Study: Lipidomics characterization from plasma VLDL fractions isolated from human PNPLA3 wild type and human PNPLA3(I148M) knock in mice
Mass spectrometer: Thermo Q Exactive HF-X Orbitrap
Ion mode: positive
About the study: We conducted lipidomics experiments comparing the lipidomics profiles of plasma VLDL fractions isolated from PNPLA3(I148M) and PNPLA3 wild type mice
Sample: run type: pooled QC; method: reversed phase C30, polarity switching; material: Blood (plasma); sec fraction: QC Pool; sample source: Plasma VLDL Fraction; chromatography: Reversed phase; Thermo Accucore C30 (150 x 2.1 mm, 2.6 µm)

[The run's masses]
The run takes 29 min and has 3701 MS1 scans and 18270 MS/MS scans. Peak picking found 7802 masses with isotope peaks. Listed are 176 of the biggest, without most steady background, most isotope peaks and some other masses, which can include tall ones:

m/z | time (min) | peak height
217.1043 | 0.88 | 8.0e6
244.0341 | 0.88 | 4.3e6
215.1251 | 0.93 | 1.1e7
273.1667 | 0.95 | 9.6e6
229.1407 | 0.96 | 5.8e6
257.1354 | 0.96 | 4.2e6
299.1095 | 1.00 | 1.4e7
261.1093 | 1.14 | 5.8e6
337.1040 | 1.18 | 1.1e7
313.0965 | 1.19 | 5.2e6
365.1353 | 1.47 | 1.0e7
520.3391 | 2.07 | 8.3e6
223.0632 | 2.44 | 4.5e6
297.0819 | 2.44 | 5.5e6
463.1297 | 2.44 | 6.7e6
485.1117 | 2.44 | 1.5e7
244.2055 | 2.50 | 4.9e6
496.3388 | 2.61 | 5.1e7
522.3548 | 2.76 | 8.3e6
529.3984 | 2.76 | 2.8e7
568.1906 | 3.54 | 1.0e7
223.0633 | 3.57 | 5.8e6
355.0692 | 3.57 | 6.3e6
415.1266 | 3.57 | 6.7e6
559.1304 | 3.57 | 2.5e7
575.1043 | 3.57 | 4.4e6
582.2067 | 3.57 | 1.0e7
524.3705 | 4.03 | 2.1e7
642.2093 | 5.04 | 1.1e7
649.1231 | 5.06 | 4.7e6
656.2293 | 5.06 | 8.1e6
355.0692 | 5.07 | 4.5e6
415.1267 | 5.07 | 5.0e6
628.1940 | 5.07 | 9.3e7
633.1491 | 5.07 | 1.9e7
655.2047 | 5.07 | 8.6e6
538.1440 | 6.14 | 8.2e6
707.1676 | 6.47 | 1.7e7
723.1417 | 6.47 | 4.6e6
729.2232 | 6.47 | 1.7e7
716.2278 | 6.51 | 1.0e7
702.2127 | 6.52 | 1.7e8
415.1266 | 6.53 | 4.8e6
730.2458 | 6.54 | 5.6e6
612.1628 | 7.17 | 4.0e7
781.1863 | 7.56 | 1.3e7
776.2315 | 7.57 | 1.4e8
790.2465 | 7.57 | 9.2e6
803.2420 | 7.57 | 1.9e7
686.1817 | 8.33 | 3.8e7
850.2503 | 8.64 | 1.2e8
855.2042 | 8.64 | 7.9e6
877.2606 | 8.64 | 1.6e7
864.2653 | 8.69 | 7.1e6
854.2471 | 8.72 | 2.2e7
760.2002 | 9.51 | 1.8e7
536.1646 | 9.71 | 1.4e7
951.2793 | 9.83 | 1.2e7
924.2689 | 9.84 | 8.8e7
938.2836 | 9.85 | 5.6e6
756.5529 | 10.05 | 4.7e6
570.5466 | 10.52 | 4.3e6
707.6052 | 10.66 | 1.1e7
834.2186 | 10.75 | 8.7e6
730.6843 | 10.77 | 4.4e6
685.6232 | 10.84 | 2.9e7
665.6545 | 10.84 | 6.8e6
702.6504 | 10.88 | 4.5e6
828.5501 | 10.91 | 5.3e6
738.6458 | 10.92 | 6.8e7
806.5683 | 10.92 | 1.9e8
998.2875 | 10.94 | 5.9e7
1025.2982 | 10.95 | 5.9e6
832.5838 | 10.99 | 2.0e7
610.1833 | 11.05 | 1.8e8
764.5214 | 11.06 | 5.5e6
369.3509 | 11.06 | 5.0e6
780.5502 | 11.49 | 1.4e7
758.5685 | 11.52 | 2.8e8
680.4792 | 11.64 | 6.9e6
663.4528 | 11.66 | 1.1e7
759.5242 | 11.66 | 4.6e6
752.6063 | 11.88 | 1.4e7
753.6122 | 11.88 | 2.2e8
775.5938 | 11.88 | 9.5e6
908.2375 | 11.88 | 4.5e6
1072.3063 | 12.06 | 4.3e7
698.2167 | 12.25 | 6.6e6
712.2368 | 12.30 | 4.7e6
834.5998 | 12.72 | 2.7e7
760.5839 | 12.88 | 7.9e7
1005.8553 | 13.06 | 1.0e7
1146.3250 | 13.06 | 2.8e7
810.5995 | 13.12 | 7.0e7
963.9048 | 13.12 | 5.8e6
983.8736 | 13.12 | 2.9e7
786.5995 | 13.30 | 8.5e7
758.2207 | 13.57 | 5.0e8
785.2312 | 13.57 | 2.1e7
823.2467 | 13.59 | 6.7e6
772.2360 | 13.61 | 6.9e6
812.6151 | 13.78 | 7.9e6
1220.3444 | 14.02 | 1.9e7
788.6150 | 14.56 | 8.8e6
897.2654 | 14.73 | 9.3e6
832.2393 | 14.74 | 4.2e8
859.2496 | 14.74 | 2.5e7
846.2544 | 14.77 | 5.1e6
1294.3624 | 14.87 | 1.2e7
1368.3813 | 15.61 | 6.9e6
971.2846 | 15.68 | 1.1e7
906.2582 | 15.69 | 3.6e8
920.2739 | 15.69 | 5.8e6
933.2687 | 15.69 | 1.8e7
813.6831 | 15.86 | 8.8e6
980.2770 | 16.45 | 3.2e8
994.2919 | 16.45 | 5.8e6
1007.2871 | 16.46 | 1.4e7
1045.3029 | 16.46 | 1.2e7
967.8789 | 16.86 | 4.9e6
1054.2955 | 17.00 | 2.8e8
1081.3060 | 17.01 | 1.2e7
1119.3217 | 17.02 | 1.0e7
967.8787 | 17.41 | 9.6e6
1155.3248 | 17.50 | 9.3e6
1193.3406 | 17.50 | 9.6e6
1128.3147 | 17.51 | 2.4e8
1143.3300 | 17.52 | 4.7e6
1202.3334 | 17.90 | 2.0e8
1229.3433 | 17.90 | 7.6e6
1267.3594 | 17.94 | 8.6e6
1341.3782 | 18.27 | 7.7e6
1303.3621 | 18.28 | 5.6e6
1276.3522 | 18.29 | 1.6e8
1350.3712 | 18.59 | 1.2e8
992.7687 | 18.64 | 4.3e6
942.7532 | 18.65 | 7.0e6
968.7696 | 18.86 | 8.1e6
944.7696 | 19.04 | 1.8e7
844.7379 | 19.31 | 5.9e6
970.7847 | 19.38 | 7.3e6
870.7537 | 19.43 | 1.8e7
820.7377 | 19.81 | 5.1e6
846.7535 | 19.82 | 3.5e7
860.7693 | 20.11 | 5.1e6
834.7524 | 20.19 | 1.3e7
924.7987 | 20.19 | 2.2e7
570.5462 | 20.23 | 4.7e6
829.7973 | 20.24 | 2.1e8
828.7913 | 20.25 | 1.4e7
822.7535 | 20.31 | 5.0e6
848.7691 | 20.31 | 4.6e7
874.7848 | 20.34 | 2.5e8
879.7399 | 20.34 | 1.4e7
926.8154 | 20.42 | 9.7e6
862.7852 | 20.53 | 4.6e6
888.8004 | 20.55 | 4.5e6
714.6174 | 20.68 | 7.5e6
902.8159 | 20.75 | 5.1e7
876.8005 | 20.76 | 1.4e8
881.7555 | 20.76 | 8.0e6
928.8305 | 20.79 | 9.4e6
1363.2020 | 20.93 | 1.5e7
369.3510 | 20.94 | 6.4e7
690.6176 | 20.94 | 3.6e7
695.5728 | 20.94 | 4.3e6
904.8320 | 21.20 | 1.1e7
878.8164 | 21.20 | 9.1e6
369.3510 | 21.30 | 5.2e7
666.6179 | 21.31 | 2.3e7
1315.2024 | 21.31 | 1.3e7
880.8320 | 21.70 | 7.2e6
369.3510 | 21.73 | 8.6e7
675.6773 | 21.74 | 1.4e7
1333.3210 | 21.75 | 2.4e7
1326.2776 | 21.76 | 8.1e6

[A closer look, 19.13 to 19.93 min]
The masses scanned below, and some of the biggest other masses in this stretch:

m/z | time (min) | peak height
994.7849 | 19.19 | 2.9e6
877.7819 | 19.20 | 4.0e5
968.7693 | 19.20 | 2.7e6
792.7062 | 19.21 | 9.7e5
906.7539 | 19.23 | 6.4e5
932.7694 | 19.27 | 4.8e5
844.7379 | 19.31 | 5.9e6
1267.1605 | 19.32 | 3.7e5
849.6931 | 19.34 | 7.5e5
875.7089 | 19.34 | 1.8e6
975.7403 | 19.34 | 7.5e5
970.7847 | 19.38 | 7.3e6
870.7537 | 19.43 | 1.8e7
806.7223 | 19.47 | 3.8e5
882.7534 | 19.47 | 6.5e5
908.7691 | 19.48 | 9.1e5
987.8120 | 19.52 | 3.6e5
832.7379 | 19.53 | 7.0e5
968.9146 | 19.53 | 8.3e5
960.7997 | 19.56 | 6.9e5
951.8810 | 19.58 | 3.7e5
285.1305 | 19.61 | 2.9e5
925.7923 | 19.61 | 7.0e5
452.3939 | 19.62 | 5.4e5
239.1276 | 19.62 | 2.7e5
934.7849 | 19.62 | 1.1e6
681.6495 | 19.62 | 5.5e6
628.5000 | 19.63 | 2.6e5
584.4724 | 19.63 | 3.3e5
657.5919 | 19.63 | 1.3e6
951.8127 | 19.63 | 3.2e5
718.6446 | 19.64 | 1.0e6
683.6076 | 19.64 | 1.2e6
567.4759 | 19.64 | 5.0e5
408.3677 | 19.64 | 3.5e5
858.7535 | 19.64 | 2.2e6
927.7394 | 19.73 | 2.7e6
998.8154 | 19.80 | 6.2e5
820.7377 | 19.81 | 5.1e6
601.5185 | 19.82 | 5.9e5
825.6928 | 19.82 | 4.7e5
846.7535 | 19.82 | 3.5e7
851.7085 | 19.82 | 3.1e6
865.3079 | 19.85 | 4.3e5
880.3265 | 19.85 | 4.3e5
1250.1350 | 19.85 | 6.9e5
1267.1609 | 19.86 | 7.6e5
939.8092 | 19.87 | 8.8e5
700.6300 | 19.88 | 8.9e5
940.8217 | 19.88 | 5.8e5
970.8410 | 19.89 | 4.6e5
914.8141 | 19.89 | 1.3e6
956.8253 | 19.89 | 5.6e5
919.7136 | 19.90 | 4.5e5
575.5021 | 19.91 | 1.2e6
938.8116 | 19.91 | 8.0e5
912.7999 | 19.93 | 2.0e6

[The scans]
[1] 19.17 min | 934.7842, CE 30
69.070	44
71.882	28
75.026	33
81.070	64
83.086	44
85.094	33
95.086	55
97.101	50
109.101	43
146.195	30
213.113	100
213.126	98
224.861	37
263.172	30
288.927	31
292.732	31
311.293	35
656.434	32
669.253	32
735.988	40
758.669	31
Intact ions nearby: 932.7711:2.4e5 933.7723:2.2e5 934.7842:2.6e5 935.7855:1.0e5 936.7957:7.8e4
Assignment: Ion formula probably C60H104NO6+.

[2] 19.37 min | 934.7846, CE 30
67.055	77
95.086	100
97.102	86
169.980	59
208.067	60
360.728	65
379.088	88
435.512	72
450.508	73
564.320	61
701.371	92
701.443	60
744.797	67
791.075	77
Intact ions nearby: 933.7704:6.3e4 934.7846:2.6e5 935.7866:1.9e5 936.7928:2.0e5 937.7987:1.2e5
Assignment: Ion formula probably C60H104NO6+. Some main peaks are unassigned, so the spectrum may be mixed.

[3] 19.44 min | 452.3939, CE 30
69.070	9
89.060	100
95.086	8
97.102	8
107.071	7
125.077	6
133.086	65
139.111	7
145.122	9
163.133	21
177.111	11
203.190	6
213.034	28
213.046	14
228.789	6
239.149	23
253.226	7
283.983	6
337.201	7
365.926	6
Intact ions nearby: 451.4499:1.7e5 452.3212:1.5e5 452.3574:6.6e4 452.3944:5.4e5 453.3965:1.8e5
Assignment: C24H54NO6+; most likely C24H50O6 as [M+NH4]+. No structure assigned. Likely class: Organooxygen compounds. A better scan would help confirm this.
Assigned peaks: m/z 239.149 C10H23O6+ | m/z 163.133 C8H19O3+ | m/z 145.122 C8H17O2+ | m/z 107.071 C4H11O3+ | m/z 97.102 C7H13+ | m/z 95.086 C7H11+ | m/z 69.070 C5H9+
Candidates for C24H50O6 [M+NH4]+, with the chance of each: CCCCCCCCCCCCCCOCCOCCOCCOCCOCCO 28% | CCCCCCCCCCCCC(C)OCCOCCOCCOCCOCCO (in silico) 6% | none of these 66%

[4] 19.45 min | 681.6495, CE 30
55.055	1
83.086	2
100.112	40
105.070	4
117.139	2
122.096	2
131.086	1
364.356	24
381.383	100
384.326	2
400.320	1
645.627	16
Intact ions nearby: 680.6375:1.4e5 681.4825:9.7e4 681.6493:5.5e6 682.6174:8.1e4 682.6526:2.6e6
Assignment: Ion formula C42H85N2O4+; adduct and structure open.

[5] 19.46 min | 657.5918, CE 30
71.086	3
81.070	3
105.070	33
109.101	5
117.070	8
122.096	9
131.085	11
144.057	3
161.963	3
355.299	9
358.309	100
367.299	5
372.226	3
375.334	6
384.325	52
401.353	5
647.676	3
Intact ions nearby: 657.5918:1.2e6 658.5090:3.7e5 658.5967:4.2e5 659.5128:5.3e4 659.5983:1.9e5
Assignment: Ion formula probably C42H77N2O3+.

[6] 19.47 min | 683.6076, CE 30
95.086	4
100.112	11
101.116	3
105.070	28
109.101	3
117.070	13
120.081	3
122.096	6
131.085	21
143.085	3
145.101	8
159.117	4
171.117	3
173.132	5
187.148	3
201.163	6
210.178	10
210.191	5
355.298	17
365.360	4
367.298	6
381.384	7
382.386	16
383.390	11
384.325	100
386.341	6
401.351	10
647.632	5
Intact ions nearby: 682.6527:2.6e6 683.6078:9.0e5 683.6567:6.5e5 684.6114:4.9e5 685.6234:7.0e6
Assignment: By mass alone: 145.101 C11H13+, 131.085 C10H11+, 122.096 C8H12N+, 117.070 C9H9+, 105.070 C8H9+, 100.112 C6H14N+.

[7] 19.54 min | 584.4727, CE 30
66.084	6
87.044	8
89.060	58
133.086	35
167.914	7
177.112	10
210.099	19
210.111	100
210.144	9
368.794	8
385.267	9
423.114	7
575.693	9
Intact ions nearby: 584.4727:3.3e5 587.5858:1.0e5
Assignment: Ion formula probably C30H66NO9+. A better scan would help confirm this.

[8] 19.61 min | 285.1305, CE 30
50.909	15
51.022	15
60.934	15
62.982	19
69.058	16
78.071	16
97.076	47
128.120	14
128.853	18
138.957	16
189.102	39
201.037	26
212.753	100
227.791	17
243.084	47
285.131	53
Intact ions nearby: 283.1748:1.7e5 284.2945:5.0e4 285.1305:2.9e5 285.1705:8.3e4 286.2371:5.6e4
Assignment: Neutral losses: C3H6 to 243.084.

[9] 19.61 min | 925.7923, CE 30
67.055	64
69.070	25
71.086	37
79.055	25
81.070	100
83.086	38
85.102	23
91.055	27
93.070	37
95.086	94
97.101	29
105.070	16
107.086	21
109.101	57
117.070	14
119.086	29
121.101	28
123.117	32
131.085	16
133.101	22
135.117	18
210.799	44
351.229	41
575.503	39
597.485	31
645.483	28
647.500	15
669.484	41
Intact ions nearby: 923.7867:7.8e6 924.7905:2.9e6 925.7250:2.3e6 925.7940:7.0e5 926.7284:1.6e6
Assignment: By mass alone: 135.117 C10H15+, 133.101 C10H13+, 131.085 C10H11+, 123.117 C9H15+, 121.101 C9H13+, 119.086 C9H11+, 117.070 C9H9+, 109.101 C8H13+, 107.086 C8H11+, 105.070 C8H9+, 97.101 C7H13+, 95.086 C7H11+, 93.070 C7H9+, 91.055 C7H7+, 85.102 C6H13+, 83.086 C6H11+, 81.070 C6H9+, 79.055 C6H7+, 71.086 C5H11+, 69.070 C5H9+, 67.055 C5H7+. The spectrum may be mixed.

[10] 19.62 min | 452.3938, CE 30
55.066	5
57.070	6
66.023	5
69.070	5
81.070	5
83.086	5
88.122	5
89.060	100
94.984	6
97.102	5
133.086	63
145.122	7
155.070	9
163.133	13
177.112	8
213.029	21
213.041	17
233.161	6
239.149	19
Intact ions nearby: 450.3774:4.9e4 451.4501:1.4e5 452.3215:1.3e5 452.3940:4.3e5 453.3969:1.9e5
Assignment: C24H54NO6+; most likely C24H50O6 as [M+NH4]+. No structure assigned. Likely class: Organooxygen compounds.
Assigned peaks: m/z 239.149 C10H23O6+ | m/z 163.133 C8H19O3+ | m/z 155.070 C8H11O3+ | m/z 145.122 C8H17O2+ | m/z 97.102 C7H13+ | m/z 83.086 C6H11+ | m/z 81.070 C6H9+ | m/z 69.070 C5H9+ | m/z 57.070 C4H9+

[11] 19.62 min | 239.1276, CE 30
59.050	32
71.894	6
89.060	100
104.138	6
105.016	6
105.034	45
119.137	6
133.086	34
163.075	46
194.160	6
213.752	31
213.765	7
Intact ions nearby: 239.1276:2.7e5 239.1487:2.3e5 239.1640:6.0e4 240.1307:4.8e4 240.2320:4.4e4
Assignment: Ion formula probably C13H19O4+. This spectrum alone may not be enough to confirm it. The spectrum may be mixed.
Assigned peaks: m/z 163.075 C10H11O2+ | m/z 133.086 C6H13O3+ | m/z 105.034 C7H5O+ | m/z 89.060 C4H9O2+ | m/z 59.050 C3H7O+

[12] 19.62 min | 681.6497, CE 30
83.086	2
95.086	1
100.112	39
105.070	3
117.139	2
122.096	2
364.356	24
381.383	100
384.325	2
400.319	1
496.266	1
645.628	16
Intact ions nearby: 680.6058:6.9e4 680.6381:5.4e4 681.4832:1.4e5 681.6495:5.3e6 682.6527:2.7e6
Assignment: Ion formula C42H85N2O4+; adduct and structure open.

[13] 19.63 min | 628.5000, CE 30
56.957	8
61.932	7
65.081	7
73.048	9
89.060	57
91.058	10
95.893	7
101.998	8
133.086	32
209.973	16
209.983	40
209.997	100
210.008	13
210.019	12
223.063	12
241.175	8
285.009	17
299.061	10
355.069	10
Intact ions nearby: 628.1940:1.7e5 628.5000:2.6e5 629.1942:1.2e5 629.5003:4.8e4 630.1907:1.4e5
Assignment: By mass alone: 133.086 C6H13O3+, 89.060 C4H9O2+.

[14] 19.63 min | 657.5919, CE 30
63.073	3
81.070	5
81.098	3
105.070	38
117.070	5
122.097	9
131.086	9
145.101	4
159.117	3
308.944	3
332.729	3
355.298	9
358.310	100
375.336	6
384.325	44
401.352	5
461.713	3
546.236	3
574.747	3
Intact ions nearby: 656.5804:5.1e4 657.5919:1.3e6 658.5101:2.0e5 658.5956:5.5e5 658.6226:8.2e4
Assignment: Ion formula probably C42H77N2O3+.
Assigned peaks: m/z 401.352 C26H45N2O+ | m/z 358.310 C24H40NO+ | m/z 131.086 C10H11+ | m/z 122.097 C8H12N+ | m/z 117.070 C9H9+ | m/z 105.070 C8H9+ | m/z 81.070 C6H9+

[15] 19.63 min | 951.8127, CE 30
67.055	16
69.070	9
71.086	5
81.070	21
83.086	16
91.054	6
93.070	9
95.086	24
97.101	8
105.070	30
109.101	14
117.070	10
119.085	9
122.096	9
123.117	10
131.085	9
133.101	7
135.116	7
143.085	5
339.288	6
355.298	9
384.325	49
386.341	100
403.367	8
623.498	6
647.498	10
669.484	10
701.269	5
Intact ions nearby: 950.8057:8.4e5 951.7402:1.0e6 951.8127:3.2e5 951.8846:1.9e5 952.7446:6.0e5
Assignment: Ion formula probably C60H107N2O6+. This ion alone may not settle the call. The spectrum may be mixed.
Assigned peaks: m/z 669.484 C40H65N2O6+ | m/z 647.498 C38H67N2O6+ | m/z 623.498 C36H67N2O6+ | m/z 384.325 C26H42NO+ | m/z 143.085 C11H11+ | m/z 135.116 C10H15+ | m/z 133.101 C10H13+ | m/z 131.085 C10H11+ | m/z 123.117 C9H15+ | m/z 122.096 C8H12N+ | m/z 119.085 C9H11+ | m/z 117.070 C9H9+ | m/z 109.101 C8H13+ | m/z 105.070 C8H9+ | m/z 97.101 C7H13+ | m/z 95.086 C7H11+ | m/z 93.070 C7H9+ | m/z 91.054 C7H7+ | m/z 83.086 C6H11+ | m/z 81.070 C6H9+ | m/z 71.086 C5H11+ | m/z 69.070 C5H9+ | m/z 67.055 C5H7+

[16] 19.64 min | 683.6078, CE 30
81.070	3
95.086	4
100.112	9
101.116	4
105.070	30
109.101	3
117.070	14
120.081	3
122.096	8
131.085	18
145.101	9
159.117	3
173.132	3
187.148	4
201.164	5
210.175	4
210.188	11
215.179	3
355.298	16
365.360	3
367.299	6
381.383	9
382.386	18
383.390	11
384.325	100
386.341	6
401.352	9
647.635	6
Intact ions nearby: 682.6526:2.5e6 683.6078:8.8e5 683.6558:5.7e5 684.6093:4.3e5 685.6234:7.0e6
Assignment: Candidate ion formulas, none certain: C42H84O4P+ 0.11. By mass alone: 145.101 C11H13+, 131.085 C10H11+, 122.096 C8H12N+, 117.070 C9H9+, 105.070 C8H9+, 100.112 C6H14N+.

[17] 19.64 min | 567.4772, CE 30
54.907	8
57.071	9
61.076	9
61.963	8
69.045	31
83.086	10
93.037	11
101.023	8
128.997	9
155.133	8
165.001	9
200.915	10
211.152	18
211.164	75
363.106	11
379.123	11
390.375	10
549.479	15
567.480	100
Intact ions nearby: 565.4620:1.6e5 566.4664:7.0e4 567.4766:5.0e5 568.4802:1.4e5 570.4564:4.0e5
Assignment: By mass alone: 101.023 C4H5O3+, 83.086 C6H11+, 69.045 C3H5N2+, 61.076 C2H9N2+.

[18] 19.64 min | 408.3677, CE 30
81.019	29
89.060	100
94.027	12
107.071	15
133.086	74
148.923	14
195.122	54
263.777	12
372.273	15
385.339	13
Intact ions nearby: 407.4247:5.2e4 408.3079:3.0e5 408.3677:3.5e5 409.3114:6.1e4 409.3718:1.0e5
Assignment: [M+NH4]+ of C22H46O5; a weak lead is 2-[2-[2-(2-tetradecoxyethoxy)ethoxy]ethoxy]ethanol, CCCCCCCCCCCCCCOCCOCCOCCOCCO or something close to it. Likely class: Organooxygen compounds.
Assigned peaks: m/z 195.122 C8H19O5+ | m/z 107.071 C4H11O3+
Candidates for C22H46O5 [M+NH4]+, with the chance of each: 2-[2-[2-(2-tetradecoxyethoxy)ethoxy]ethoxy]ethanol, CCCCCCCCCCCCCCOCCOCCOCCOCCO 36% | none of these 64%

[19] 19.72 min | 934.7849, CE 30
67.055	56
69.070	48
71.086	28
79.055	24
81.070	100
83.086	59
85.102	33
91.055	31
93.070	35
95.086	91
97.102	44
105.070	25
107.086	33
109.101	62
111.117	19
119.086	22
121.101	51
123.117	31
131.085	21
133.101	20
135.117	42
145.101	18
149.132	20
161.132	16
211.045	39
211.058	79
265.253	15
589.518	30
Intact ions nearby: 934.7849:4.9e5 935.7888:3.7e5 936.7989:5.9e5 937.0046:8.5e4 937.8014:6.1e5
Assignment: C60H104NO6+; most likely C60H100O6 as [M+NH4]+. No structure assigned. Likely class: Glycerolipids.
Assigned peaks: m/z 589.518 C38H69O4+ | m/z 265.253 C18H33O+ | m/z 161.132 C12H17+ | m/z 149.132 C11H17+ | m/z 145.101 C11H13+ | m/z 135.117 C10H15+ | m/z 133.101 C10H13+ | m/z 131.085 C10H11+ | m/z 123.117 C9H15+ | m/z 121.101 C9H13+ | m/z 119.086 C9H11+ | m/z 111.117 C8H15+ | m/z 109.101 C8H13+ | m/z 107.086 C8H11+ | m/z 105.070 C8H9+ | m/z 97.102 C7H13+ | m/z 95.086 C7H11+ | m/z 93.070 C7H9+ | m/z 91.055 C7H7+ | m/z 85.102 C6H13+ | m/z 83.086 C6H11+ | m/z 81.070 C6H9+ | m/z 79.055 C6H7+ | m/z 71.086 C5H11+ | m/z 69.070 C5H9+ | m/z 67.055 C5H7+

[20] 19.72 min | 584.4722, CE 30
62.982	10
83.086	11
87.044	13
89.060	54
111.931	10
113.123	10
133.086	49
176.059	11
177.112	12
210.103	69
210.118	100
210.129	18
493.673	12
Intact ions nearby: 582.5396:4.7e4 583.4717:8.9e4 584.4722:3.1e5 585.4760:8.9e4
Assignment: C30H66NO9+; most likely C30H62O9 as [M+NH4]+. No structure assigned.

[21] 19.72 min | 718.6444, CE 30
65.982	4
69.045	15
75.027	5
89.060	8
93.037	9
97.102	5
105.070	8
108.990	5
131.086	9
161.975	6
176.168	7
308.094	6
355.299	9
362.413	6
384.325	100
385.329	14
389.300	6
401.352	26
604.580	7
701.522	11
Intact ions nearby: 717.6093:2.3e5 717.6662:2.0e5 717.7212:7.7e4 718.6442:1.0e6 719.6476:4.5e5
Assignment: Candidate ion formulas, none certain: C44H84N3O4+ 0.17. By mass alone: 131.086 C10H11+, 105.070 C8H9+, 97.102 C7H13+, 89.060 C4H9O2+, 69.045 C3H5N2+.

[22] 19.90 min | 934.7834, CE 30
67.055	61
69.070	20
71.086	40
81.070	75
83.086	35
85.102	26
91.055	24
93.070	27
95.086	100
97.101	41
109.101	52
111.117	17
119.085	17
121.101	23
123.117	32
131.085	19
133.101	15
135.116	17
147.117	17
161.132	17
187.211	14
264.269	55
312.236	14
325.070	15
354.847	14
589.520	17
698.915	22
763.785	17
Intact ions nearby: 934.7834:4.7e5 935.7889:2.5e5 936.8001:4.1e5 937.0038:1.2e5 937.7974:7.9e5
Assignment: Ion formula probably C60H104NO6+.
Assigned peaks: m/z 589.520 C38H69O4+ | m/z 264.269 C18H34N+ | m/z 161.132 C12H17+ | m/z 147.117 C11H15+ | m/z 135.116 C10H15+ | m/z 133.101 C10H13+ | m/z 131.085 C10H11+ | m/z 123.117 C9H15+ | m/z 121.101 C9H13+ | m/z 119.085 C9H11+ | m/z 111.117 C8H15+ | m/z 109.101 C8H13+ | m/z 97.101 C7H13+ | m/z 95.086 C7H11+ | m/z 93.070 C7H9+ | m/z 91.055 C7H7+ | m/z 85.102 C6H13+ | m/z 83.086 C6H11+ | m/z 81.070 C6H9+ | m/z 71.086 C5H11+ | m/z 69.070 C5H9+ | m/z 67.055 C5H7+

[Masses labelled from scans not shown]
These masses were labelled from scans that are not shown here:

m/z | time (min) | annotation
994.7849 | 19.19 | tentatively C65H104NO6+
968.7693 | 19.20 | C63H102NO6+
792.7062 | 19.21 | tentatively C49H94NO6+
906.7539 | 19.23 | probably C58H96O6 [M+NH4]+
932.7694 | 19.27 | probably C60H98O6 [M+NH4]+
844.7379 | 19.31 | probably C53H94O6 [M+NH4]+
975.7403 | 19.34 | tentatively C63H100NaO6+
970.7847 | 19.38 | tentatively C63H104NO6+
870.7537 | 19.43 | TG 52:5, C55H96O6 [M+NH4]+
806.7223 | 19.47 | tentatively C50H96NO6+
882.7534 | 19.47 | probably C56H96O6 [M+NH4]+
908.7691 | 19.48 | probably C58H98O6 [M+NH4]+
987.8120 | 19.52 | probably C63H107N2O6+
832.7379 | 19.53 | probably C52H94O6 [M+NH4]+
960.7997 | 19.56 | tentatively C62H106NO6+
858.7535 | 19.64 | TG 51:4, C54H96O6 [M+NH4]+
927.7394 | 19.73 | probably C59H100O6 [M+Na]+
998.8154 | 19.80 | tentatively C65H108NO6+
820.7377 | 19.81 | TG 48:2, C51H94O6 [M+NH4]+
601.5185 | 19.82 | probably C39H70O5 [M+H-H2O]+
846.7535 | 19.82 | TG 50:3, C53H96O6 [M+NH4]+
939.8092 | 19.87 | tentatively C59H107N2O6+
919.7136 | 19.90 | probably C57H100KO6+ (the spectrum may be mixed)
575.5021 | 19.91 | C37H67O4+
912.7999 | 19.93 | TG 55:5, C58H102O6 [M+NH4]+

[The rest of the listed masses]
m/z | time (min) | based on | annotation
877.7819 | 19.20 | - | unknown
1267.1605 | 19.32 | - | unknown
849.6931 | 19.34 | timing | probably [M+Na]+ of the molecule that gives 844.7379 (C53H94O6)
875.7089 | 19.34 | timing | probably [M+Na]+ of the molecule that gives 870.7537 (TG 52:5)
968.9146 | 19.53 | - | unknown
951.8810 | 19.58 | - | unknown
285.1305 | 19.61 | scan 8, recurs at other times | unknown (perhaps background, or a peak's tail)
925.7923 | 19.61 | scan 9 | unknown
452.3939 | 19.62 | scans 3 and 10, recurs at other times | probably C24H50O6 [M+NH4]+ (perhaps background, or a peak's tail)
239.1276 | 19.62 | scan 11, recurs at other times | tentatively C13H19O4+ (the spectrum may be mixed) (perhaps background, or a peak's tail)
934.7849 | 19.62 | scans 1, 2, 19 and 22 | probably C60H100O6 [M+NH4]+
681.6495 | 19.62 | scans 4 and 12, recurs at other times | probably C42H85N2O4+ (perhaps background, or a peak's tail)
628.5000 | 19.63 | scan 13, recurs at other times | unknown (perhaps background, or a peak's tail)
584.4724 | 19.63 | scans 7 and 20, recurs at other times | probably C30H62O9 [M+NH4]+ (perhaps background, or a peak's tail)
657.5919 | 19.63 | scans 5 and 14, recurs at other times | tentatively C42H77N2O3+ (perhaps background, or a peak's tail)
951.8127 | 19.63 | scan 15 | tentatively C60H107N2O6+ (the spectrum may be mixed)
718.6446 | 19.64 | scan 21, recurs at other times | unknown (perhaps background, or a peak's tail)
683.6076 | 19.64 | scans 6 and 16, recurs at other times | unknown (perhaps background, or a peak's tail)
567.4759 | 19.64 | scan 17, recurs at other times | unknown (perhaps background, or a peak's tail)
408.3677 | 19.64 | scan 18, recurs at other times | tentatively 2-[2-[2-(2-tetradecoxyethoxy)ethoxy]ethoxy]ethanol or an isomer, C22H46O5 [M+NH4]+, usually a lab contaminant (perhaps background, or a peak's tail)
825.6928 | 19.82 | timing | probably [M+Na]+ of the molecule that gives 820.7377 (TG 48:2)
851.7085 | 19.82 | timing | probably [M+Na]+ of the molecule that gives 846.7535 (TG 50:3)
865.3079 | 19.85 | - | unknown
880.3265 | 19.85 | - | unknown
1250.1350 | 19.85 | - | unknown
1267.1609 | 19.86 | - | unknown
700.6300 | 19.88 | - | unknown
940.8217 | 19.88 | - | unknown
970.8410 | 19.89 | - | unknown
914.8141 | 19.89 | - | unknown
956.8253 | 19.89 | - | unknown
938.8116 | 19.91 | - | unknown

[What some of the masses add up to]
- At 19.31 min, 2 masses probably come from one molecule, C53H94O6: 844.7379 [M+NH4]+ and 849.6931 [M+Na]+.
- At 19.43 min, 2 masses probably come from one molecule, TG 52:5 (C55H96O6): 870.7537 [M+NH4]+ and 875.7089 [M+Na]+.
- At 19.81 min, 2 masses probably come from one molecule, TG 48:2 (C51H94O6): 820.7377 [M+NH4]+ and 825.6928 [M+Na]+.
- At 19.82 min, 2 masses probably come from one molecule, TG 50:3 (C53H96O6): 846.7535 [M+NH4]+ and 851.7085 [M+Na]+.